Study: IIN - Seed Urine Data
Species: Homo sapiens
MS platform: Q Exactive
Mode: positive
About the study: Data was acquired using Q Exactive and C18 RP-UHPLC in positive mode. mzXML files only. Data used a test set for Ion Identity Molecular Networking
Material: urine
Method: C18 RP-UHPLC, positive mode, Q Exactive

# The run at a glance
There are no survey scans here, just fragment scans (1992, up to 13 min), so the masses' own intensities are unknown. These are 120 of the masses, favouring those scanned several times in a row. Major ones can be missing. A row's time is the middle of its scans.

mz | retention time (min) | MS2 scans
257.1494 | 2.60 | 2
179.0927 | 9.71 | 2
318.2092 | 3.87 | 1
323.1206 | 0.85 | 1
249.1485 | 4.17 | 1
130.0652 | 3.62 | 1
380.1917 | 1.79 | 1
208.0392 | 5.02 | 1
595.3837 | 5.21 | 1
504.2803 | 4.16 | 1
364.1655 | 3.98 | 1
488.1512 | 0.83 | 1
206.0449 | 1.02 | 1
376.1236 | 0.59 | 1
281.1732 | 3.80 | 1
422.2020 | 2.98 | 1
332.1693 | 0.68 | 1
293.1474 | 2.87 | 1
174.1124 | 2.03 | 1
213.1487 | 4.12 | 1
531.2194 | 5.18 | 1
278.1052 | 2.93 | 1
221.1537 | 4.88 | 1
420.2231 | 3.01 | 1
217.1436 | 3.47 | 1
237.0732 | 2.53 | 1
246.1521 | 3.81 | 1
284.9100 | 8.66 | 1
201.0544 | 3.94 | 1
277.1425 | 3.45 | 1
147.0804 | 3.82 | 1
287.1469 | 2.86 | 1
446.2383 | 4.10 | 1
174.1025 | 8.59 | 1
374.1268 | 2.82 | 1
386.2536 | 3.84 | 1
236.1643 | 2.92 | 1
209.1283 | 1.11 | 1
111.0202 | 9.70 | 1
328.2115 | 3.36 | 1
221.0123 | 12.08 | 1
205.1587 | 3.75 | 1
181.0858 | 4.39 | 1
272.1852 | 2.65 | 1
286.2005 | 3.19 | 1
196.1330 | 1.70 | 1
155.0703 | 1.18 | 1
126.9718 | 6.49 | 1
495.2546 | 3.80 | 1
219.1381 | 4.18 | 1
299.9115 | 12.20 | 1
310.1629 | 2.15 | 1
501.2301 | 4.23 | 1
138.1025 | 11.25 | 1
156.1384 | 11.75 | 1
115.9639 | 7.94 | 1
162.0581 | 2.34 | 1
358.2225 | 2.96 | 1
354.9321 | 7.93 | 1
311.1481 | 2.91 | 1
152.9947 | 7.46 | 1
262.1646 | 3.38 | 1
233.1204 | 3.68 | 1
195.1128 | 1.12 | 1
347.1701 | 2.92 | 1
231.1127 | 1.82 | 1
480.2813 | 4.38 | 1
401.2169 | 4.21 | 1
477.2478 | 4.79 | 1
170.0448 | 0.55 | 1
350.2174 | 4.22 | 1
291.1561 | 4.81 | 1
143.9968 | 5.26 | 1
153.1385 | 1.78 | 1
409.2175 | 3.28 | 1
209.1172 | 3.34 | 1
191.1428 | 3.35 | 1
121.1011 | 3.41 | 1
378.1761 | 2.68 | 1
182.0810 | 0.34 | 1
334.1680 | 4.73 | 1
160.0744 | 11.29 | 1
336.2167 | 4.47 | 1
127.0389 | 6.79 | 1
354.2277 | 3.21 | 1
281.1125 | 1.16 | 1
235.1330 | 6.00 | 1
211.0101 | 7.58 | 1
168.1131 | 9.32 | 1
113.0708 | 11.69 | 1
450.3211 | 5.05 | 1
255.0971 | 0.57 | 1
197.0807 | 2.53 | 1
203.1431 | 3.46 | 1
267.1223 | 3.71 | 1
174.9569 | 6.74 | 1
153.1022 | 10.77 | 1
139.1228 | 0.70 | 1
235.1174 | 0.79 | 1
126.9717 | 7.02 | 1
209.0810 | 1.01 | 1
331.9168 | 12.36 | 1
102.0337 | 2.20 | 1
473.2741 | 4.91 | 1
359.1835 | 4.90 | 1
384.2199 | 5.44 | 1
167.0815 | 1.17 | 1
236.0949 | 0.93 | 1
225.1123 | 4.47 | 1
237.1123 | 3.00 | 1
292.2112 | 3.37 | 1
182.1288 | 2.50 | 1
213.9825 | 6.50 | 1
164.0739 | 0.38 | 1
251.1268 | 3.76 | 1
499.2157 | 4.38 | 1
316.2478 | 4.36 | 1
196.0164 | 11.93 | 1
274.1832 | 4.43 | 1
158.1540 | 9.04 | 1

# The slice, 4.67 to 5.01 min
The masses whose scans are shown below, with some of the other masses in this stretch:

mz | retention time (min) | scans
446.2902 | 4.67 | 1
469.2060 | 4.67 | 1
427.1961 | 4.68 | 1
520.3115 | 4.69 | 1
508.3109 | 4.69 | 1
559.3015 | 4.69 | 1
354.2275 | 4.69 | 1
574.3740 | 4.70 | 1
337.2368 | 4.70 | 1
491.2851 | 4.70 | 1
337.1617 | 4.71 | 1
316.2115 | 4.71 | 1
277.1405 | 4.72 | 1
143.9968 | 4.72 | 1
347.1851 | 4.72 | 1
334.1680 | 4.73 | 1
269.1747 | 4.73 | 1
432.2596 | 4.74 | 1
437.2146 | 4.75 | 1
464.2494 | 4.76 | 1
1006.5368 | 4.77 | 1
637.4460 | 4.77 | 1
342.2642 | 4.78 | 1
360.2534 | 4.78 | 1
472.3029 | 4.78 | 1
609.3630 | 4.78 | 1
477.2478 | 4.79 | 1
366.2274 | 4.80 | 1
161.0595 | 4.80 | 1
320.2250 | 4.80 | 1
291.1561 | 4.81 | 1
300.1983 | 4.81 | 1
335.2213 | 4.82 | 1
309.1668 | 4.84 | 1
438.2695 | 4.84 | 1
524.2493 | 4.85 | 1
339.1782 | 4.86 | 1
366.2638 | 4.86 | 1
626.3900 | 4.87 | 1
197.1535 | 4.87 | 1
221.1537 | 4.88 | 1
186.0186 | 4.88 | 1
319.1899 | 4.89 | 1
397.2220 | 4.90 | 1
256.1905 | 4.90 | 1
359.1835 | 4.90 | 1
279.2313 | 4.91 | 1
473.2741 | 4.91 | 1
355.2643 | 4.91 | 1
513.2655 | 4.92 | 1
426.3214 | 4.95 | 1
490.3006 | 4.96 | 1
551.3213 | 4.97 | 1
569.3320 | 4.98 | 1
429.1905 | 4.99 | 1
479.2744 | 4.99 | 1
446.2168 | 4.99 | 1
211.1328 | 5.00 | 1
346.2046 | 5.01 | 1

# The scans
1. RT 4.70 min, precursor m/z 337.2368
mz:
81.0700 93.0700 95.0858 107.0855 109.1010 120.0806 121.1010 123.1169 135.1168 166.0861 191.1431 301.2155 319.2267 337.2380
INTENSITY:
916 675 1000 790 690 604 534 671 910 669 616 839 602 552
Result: Level 4: C20H32O4 | [M+H]+.
Assigned peaks:
- 81.0700 C6H9+
- 93.0700 C7H9+
- 95.0858 C7H11+
- 107.0855 C8H11+
- 109.1010 C8H13+
- 121.1010 C9H13+
- 123.1169 C9H15+
- 135.1168 C10H15+
- 191.1431 C13H19O+
- 301.2155 C20H29O2+
- 319.2267 C20H31O3+
- 337.2380 precursor

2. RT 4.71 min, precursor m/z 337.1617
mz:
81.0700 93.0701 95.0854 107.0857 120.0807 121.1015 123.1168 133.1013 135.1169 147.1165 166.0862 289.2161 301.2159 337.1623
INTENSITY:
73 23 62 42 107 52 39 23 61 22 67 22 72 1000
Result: Small ions: 147.1165 C11H15+, 135.1169 C10H15+, 133.1013 C10H13+, 123.1168 C9H15+, 121.1015 C9H13+, 120.0807 C8H10N+, 107.0857 C8H11+, 95.0854 C7H11+, 93.0701 C7H9+, 81.0700 C6H9+. Commonly read as 120.0807 (phenylalanine immonium), though other structures fit. Formula: undetermined. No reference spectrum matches.

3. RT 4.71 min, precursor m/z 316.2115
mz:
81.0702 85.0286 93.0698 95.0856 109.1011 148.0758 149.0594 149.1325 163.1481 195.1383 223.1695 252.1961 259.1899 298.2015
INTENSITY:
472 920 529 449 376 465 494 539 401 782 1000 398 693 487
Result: Ion C16H30NO5+, likely [M+H]+ of C16H29NO5; structure open.
Chance of each structure for C16H29NO5 [M+H]+:
- 14-(carboxymethylamino)-14-oxotetradecanoic acid, O=C(O)CCCCCCCCCCCCC(=O)NCC(=O)O (in silico): 18%
- none of these: 82%
Assigned peaks:
- 81.0702 C6H9+
- 85.0286 C4H5O2+
- 93.0698 C7H9+
- 95.0856 C7H11+
- 109.1011 C8H13+
- 148.0758 C9H10NO+
- 149.0594 C9H9O2+
- 149.1325 C11H17+
- 163.1481 C12H19+
- 195.1383 C12H19O2+
- 223.1695 C14H23O2+
- 252.1961 C15H26NO2+
- 259.1899 C14H27O4+
- 298.2015 C16H28NO4+

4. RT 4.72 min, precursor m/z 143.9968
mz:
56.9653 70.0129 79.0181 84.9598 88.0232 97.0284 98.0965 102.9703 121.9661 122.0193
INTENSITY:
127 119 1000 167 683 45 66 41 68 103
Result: Small ions: 79.0181 C5H3O+. Formula: undetermined. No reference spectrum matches.

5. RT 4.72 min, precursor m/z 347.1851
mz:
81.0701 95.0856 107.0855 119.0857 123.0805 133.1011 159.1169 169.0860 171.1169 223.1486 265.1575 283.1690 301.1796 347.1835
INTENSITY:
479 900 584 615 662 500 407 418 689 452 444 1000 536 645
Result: Ion formula C20H27O5+; adduct and structure open.
Assigned peaks:
- 81.0701 C6H9+
- 95.0856 C7H11+
- 107.0855 C8H11+
- 119.0857 C9H11+
- 123.0805 C8H11O+
- 133.1011 C10H13+
- 159.1169 C12H15+
- 169.0860 C9H13O3+
- 171.1169 C13H15+
- 223.1486 C17H19+
- 283.1690 C19H23O2+
- 301.1796 C19H25O3+
- 347.1835 precursor

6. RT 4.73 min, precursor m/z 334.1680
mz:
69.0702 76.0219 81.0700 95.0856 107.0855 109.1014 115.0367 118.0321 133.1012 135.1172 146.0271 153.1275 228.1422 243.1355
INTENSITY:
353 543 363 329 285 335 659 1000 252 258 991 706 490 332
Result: Ion C15H28NO5S+, likely [M+H]+ of C15H27NO5S; structure open. Class: Carboxylic acids and derivatives.
Chance of each structure for C15H27NO5S [M+H]+:
- CCCCCCCC(CC(=O)O)SCC(NC(C)=O)C(=O)O (in silico): 11%
- CCCCCCCC(O)CC(=O)SCC(NC(C)=O)C(=O)O (in silico): 4%
- none of these: 85%
Assigned peaks:
- 69.0702 C5H9+
- 76.0219 C2H6NS+
- 81.0700 C6H9+
- 95.0856 C7H11+
- 107.0855 C8H11+
- 109.1014 C8H13+
- 118.0321 C4H8NOS+
- 133.1012 C10H13+
- 135.1172 C10H15+
- 146.0271 C5H8NO2S+
- 153.1275 C10H17O+
- 228.1422 C12H22NOS+

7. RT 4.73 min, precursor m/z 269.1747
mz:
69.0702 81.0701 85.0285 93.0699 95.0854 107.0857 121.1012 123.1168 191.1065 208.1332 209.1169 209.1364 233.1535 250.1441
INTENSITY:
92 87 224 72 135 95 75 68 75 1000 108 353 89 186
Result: Tentative composition C15H25O4+. Some main peaks are unassigned, so the spectrum may be mixed.

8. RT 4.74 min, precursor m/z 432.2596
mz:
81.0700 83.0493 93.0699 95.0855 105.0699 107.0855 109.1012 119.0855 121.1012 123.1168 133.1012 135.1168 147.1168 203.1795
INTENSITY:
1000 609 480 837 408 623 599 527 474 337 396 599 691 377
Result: Ion C21H38NO8+, likely [M+NH4]+ of C21H34O8; structure open.
Assigned peaks:
- 81.0700 C6H9+
- 83.0493 C5H7O+
- 93.0699 C7H9+
- 95.0855 C7H11+
- 105.0699 C8H9+
- 107.0855 C8H11+
- 109.1012 C8H13+
- 119.0855 C9H11+
- 121.1012 C9H13+
- 123.1168 C9H15+
- 133.1012 C10H13+
- 135.1168 C10H15+
- 147.1168 C11H15+
- 203.1795 C15H23+

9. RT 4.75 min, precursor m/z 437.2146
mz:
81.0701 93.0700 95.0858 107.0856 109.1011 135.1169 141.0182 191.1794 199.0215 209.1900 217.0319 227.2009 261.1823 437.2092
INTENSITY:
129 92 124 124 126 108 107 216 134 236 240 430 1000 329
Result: Elutes with scan 8, and together they fit one molecule, C21H34O8, as [M+NH4]+ there and [M+Na]+ here. That would make the ion C21H34NaO8+.
Assigned peaks:
- 81.0701 C6H9+
- 93.0700 C7H9+
- 95.0858 C7H11+
- 107.0856 C8H11+
- 109.1011 C8H13+
- 135.1169 C10H15+
- 141.0182 C6H5O4+
- 191.1794 C14H23+
- 199.0215 C6H8NaO6+
- 209.1900 C14H25O+
- 217.0319 C6H10NaO7+
- 227.2009 C14H27O2+
- 261.1823 C15H26NaO2+

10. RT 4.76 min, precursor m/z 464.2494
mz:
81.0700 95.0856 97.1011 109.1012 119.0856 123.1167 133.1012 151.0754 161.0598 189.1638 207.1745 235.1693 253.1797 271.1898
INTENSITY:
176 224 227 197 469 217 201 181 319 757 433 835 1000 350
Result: Ion C21H38NO10+, likely [M+NH4]+ of C21H34O10; structure open.
Assigned peaks:
- 81.0700 C6H9+
- 95.0856 C7H11+
- 97.1011 C7H13+
- 109.1012 C8H13+
- 119.0856 C9H11+
- 123.1167 C9H15+
- 133.1012 C10H13+
- 151.0754 C9H11O2+
- 161.0598 C10H9O2+
- 189.1638 C14H21+
- 207.1745 C14H23O+
- 235.1693 C15H23O2+
- 253.1797 C15H25O3+
- 271.1898 C15H27O4+

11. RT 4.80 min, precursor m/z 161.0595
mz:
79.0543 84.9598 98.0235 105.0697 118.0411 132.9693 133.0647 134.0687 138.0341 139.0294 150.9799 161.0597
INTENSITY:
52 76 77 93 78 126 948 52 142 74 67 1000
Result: Tentative composition C10H9O2+. Possibly formed in the source.
Assigned peaks:
- 79.0543 C6H7+
- 105.0697 C8H9+
- 133.0647 C9H9O+
- 161.0597 precursor

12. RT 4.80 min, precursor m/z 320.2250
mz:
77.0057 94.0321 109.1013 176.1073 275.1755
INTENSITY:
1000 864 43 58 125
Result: Formula candidates: C16H34NO3S+ 0.51. Top candidate: [M+H]+ of C16H33NO3S. If C16H34NO3S+: peaks explained: 109.1013 C8H13+, 94.0321 C2H8NOS+, 77.0057 C2H5OS+. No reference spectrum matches. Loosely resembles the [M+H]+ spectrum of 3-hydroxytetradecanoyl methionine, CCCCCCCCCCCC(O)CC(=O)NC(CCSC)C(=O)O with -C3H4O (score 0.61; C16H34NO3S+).

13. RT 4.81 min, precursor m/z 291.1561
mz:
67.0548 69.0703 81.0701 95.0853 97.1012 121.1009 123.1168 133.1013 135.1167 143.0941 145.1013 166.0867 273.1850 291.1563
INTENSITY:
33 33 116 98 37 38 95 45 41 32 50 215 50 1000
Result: Tentative composition C15H24NaO4+. This scan alone may not settle the call.
Assigned peaks:
- 67.0548 C5H7+
- 69.0703 C5H9+
- 81.0701 C6H9+
- 95.0853 C7H11+
- 97.1012 C7H13+
- 121.1009 C9H13+
- 123.1168 C9H15+
- 133.1013 C10H13+
- 135.1167 C10H15+
- 145.1013 C11H13+
- 291.1563 precursor

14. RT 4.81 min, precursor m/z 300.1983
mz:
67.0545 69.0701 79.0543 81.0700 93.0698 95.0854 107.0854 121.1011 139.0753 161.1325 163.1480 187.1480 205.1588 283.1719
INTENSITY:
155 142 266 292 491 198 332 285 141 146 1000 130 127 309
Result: Ion formula C16H30NO2S+; adduct and structure open.
Assigned peaks:
- 67.0545 C5H7+
- 69.0701 C5H9+
- 79.0543 C6H7+
- 81.0700 C6H9+
- 93.0698 C7H9+
- 95.0854 C7H11+
- 107.0854 C8H11+
- 121.1011 C9H13+
- 139.0753 C8H11O2+
- 161.1325 C12H17+
- 163.1480 C12H19+
- 187.1480 C14H19+
- 205.1588 C14H21O+
- 283.1719 C16H27O2S+

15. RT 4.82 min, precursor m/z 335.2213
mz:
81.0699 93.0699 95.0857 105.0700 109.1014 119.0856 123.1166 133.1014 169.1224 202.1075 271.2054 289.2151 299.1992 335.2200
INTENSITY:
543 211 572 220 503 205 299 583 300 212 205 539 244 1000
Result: Ion formula C20H31O4+; adduct and structure open.
Assigned peaks:
- 81.0699 C6H9+
- 93.0699 C7H9+
- 95.0857 C7H11+
- 105.0700 C8H9+
- 109.1014 C8H13+
- 119.0856 C9H11+
- 123.1166 C9H15+
- 133.1014 C10H13+
- 169.1224 C10H17O2+
- 271.2054 C19H27O+
- 289.2151 C19H29O2+
- 335.2200 precursor

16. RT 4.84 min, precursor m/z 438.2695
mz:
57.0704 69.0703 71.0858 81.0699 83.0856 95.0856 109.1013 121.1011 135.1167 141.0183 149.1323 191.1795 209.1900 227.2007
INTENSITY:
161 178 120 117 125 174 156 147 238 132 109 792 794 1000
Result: Ion C20H40NO9+, likely [M+NH4]+ of C20H36O9; structure open. Class: Fatty Acyls.
Assigned peaks:
- 57.0704 C4H9+
- 69.0703 C5H9+
- 71.0858 C5H11+
- 81.0699 C6H9+
- 83.0856 C6H11+
- 95.0856 C7H11+
- 109.1013 C8H13+
- 121.1011 C9H13+
- 135.1167 C10H15+
- 141.0183 C6H5O4+
- 149.1323 C11H17+
- 191.1795 C14H23+
- 209.1900 C14H25O+
- 227.2007 C14H27O2+

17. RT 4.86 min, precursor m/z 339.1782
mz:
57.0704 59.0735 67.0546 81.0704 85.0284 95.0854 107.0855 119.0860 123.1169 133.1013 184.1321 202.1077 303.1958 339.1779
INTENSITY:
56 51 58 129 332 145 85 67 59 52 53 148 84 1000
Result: Small ions: 133.1013 C10H13+, 123.1169 C9H15+, 119.0860 C9H11+, 107.0855 C8H11+, 95.0854 C7H11+, 85.0284 C4H5O2+, 81.0704 C6H9+, 67.0546 C5H7+, 57.0704 C4H9+. Formula: undetermined. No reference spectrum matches.

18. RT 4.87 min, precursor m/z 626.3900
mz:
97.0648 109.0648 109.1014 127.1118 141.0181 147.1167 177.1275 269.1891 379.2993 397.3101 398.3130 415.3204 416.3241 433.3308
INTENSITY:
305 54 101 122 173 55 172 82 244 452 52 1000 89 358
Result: Ion C33H56NO10+, likely [M+NH4]+ of C33H52O10; structure open. Class: Steroids and steroid derivatives.
Assigned peaks:
- 97.0648 C6H9O+
- 109.0648 C7H9O+
- 109.1014 C8H13+
- 127.1118 C8H15O+
- 141.0181 C6H5O4+
- 147.1167 C11H15+
- 177.1275 C12H17O+
- 269.1891 C19H25O+
- 397.3101 C27H41O2+
- 415.3204 C27H43O3+
- 433.3308 C27H45O4+

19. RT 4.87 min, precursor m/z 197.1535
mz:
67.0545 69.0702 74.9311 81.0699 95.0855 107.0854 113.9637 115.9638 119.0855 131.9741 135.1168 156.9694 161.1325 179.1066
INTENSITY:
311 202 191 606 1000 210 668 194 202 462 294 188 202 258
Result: Ion formula C12H21O2+; adduct and structure open.
Assigned peaks:
- 67.0545 C5H7+
- 69.0702 C5H9+
- 81.0699 C6H9+
- 95.0855 C7H11+
- 107.0854 C8H11+
- 119.0855 C9H11+
- 135.1168 C10H15+
- 161.1325 C12H17+

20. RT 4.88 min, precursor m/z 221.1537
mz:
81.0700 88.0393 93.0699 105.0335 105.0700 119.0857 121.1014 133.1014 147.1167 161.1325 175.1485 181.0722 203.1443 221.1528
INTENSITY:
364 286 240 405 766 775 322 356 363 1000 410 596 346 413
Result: Ion formula C14H21O2+; adduct and structure open.
Assigned peaks:
- 81.0700 C6H9+
- 93.0699 C7H9+
- 105.0335 C7H5O+
- 105.0700 C8H9+
- 119.0857 C9H11+
- 121.1014 C9H13+
- 133.1014 C10H13+
- 147.1167 C11H15+
- 161.1325 C12H17+
- 175.1485 C13H19+
- 221.1528 precursor

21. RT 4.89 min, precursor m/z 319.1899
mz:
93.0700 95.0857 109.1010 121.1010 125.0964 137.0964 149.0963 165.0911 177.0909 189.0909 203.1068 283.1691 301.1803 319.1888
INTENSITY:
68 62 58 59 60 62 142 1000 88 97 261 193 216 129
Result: Ion formula C19H27O4+; adduct and structure open.
Assigned peaks:
- 93.0700 C7H9+
- 95.0857 C7H11+
- 109.1010 C8H13+
- 121.1010 C9H13+
- 125.0964 C8H13O+
- 137.0964 C9H13O+
- 149.0963 C10H13O+
- 165.0911 C10H13O2+
- 177.0909 C11H13O2+
- 189.0909 C12H13O2+
- 203.1068 C13H15O2+
- 283.1691 C19H23O2+
- 301.1803 C19H25O3+
- 319.1888 precursor

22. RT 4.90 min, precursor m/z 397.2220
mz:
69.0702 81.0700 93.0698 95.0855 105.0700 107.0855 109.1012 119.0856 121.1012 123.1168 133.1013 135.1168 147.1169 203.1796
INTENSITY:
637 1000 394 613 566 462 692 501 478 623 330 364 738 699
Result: Ion formula C21H33O7+; adduct and structure open.
Assigned peaks:
- 69.0702 C5H9+
- 81.0700 C6H9+
- 93.0698 C7H9+
- 95.0855 C7H11+
- 105.0700 C8H9+
- 107.0855 C8H11+
- 109.1012 C8H13+
- 119.0856 C9H11+
- 121.1012 C9H13+
- 123.1168 C9H15+
- 133.1013 C10H13+
- 135.1168 C10H15+
- 147.1169 C11H15+
- 203.1796 C15H23+

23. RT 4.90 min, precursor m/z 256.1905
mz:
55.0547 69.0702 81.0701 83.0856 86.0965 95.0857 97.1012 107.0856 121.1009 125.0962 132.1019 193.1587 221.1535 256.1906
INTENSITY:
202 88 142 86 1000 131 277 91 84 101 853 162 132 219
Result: Ion formula C14H26NO3+; adduct and structure open. Class: Carboxylic acids and derivatives.
Assigned peaks:
- 55.0547 C4H7+
- 69.0702 C5H9+
- 81.0701 C6H9+
- 83.0856 C6H11+
- 86.0965 C5H12N+
- 95.0857 C7H11+
- 97.1012 C7H13+
- 107.0856 C8H11+
- 121.1009 C9H13+
- 125.0962 C8H13O+
- 132.1019 C6H14NO2+
- 193.1587 C13H21O+
- 221.1535 C14H21O2+
- 256.1906 precursor

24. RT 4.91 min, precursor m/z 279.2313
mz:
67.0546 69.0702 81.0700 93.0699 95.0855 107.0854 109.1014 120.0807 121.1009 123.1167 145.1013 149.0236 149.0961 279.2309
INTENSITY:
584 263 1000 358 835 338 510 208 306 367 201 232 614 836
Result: Level 4: C18H31O2+.
Assigned peaks:
- 67.0546 C5H7+
- 69.0702 C5H9+
- 81.0700 C6H9+
- 93.0699 C7H9+
- 95.0855 C7H11+
- 107.0854 C8H11+
- 109.1014 C8H13+
- 121.1009 C9H13+
- 123.1167 C9H15+
- 145.1013 C11H13+
- 149.0961 C10H13O+
- 279.2309 precursor

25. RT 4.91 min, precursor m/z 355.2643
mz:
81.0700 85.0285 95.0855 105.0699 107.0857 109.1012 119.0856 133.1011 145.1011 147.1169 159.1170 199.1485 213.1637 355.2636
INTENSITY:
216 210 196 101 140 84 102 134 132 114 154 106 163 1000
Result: Ion formula C24H35O2+; adduct and structure open. Class: Steroids and steroid derivatives.
Chance of each structure for C24H38O4 [M+H-2H2O]+:
- Apocholic acid, CC(CCC(=O)O)C1CCC2=C3CCC4CC(O)CCC4(C)C3CC(O)C21C: 27%
- CC(CCC(=O)O)C1CCC2C3C(O)CC4CCC=CC4(C)C3CC(O)C12C: 11%
- none of these: 62%
Assigned peaks:
- 81.0700 C6H9+
- 85.0285 C4H5O2+
- 95.0855 C7H11+
- 105.0699 C8H9+
- 107.0857 C8H11+
- 109.1012 C8H13+
- 119.0856 C9H11+
- 133.1011 C10H13+
- 145.1011 C11H13+
- 147.1169 C11H15+
- 159.1170 C12H15+
- 199.1485 C15H19+
- 213.1637 C16H21+
- 355.2636 precursor

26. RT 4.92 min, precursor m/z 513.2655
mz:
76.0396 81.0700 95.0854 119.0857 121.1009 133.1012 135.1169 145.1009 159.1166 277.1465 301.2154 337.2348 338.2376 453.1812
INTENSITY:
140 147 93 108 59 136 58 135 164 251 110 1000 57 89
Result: Neutral losses: C6H8O6 to 337.2348. Small ions: 159.1166 C12H15+, 145.1009 C11H13+, 135.1169 C10H15+, 133.1012 C10H13+, 121.1009 C9H13+, 119.0857 C9H11+, 95.0854 C7H11+, 81.0700 C6H9+, 76.0396 C2H6NO2+. Formula: undetermined. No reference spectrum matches.

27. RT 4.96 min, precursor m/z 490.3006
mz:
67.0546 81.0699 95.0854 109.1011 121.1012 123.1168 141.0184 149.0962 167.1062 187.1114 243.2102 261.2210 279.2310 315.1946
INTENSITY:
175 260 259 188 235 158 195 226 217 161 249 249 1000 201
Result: Ion C24H44NO9+, likely [M+NH4]+ of C24H40O9; structure open. Class: Fatty Acyls.
Assigned peaks:
- 67.0546 C5H7+
- 81.0699 C6H9+
- 95.0854 C7H11+
- 109.1011 C8H13+
- 121.1012 C9H13+
- 123.1168 C9H15+
- 141.0184 C6H5O4+
- 149.0962 C10H13O+
- 167.1062 C10H15O2+
- 187.1114 C13H15O+
- 243.2102 C18H27+
- 261.2210 C18H29O+
- 279.2310 C18H31O2+

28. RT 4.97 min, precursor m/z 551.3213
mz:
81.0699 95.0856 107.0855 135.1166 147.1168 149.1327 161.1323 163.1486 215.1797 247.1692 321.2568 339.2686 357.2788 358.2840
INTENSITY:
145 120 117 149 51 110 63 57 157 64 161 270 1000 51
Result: Ion formula C30H47O9+; adduct and structure open. Class: Steroids and steroid derivatives.
Assigned peaks:
- 81.0699 C6H9+
- 95.0856 C7H11+
- 107.0855 C8H11+
- 135.1166 C10H15+
- 147.1168 C11H15+
- 149.1327 C11H17+
- 161.1323 C12H17+
- 163.1486 C12H19+
- 215.1797 C16H23+
- 247.1692 C16H23O2+
- 321.2568 C24H33+
- 339.2686 C24H35O+
- 357.2788 C24H37O2+

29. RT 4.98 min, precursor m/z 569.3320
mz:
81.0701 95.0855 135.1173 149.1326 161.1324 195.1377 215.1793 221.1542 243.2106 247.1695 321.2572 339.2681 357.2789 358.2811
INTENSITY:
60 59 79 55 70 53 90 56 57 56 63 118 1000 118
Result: Likely CC(CCC(=O)O)C1CCC2C3C(O)CC4CC(OC5OC(C(=O)O)C(O)C(O)C5O)CCC4(C)C3CCC12C or a close isomer (C30H48O10, [M+H]+). Class: Steroids and steroid derivatives.
Assigned peaks:
- 81.0701 C6H9+
- 95.0855 C7H11+
- 135.1173 C10H15+
- 149.1326 C11H17+
- 161.1324 C12H17+
- 195.1377 C12H19O2+
- 215.1793 C16H23+
- 221.1542 C14H21O2+
- 243.2106 C18H27+
- 247.1695 C16H23O2+
- 339.2681 C24H35O+
- 357.2789 C24H37O2+

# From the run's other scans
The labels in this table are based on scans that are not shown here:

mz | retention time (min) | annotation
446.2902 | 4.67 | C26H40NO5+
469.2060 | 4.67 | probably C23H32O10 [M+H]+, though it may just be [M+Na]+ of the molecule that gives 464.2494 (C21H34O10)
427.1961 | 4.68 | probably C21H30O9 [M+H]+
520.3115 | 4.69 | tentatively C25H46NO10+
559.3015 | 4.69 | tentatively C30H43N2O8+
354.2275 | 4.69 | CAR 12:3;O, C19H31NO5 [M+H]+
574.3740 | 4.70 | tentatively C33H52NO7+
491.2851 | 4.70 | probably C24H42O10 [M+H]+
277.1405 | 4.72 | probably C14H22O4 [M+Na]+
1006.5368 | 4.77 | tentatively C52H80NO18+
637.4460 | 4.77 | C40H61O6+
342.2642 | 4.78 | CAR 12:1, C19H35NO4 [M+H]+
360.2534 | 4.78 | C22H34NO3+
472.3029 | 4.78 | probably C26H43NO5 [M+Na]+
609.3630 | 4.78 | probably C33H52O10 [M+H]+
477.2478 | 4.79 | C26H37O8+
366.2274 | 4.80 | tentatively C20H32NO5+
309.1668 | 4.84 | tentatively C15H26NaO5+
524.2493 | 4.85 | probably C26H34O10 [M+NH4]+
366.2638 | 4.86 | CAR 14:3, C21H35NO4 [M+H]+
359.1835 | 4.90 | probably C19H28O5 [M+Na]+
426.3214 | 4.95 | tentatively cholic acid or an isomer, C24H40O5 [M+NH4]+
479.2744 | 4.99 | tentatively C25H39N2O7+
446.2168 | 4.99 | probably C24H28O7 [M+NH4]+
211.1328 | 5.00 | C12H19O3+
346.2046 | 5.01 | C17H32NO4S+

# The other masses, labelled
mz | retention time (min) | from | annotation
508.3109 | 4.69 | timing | probably [M+NH4]+ of the molecule that gives 491.2851 (C24H42O10)
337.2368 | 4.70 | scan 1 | probably C20H32O4 [M+H]+
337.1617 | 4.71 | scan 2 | no label
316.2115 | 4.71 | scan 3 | probably C16H29NO5 [M+H]+
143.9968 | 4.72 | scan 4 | no label
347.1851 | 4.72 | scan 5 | C20H27O5+
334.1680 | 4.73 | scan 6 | probably C15H27NO5S [M+H]+
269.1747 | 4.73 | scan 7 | tentatively C15H25O4+ (the spectrum may be mixed)
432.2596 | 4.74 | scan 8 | probably C21H34O8 [M+NH4]+
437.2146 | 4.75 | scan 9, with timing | probably [M+Na]+ of the molecule that gives 432.2596 (C21H34O8)
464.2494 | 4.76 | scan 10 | probably C21H34O10 [M+NH4]+
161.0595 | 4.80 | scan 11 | tentatively C10H9O2+
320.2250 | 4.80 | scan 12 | no label
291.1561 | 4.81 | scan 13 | tentatively C15H24NaO4+
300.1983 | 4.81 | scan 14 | C16H30NO2S+
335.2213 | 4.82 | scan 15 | C20H31O4+
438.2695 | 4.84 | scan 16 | probably C20H36O9 [M+NH4]+
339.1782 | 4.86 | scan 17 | no label
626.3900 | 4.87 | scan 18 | probably C33H52O10 [M+NH4]+
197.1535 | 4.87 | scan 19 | C12H21O2+
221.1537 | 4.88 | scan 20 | C14H21O2+
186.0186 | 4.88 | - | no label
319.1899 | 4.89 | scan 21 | C19H27O4+
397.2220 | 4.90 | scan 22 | C21H33O7+
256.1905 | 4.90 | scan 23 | C14H26NO3+
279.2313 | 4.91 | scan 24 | C18H31O2+
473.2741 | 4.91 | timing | probably [M+H]+ of the molecule that gives 490.3006 (C24H40O9)
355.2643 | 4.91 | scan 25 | C24H35O2+
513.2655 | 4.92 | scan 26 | no label
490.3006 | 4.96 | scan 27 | probably C24H40O9 [M+NH4]+
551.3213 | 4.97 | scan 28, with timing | probably [M+H-H2O]+ of the molecule that gives 569.3320 (C30H48O10)
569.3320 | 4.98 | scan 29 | likely CC(CCC(=O)O)C1CCC2C3C(O)CC4CC(OC5OC(C(=O)O)C(O)C(O)C5O)CCC4(C)C3CCC12C or an isomer, C30H48O10 [M+H]+
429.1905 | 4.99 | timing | probably [M+H]+ of the molecule that gives 446.2168 (C24H28O7)

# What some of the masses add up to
- At 4.70 min, 2 masses probably come from one molecule, C24H42O10: 491.2851 [M+H]+ and 508.3109 [M+NH4]+.
- At 4.74 min, 2 masses probably come from one molecule, C21H34O8: 432.2596 [M+NH4]+ and 437.2146 [M+Na]+.
- At 4.96 min, 2 masses probably come from one molecule, C24H40O9: 490.3006 [M+NH4]+ and 473.2741 [M+H]+.
- At 4.98 min, 2 masses probably come from one molecule, likely CC(CCC(=O)O)C1CCC2C3C(O)CC4CC(OC5OC(C(=O)O)C(O)C(O)C5O)CCC4(C)C3CCC12C or an isomer (C30H48O10): 569.3320 [M+H]+ and 551.3213 [M+H-H2O]+.
- At 4.99 min, 2 masses probably come from one molecule, C24H28O7: 446.2168 [M+NH4]+ and 429.1905 [M+H]+.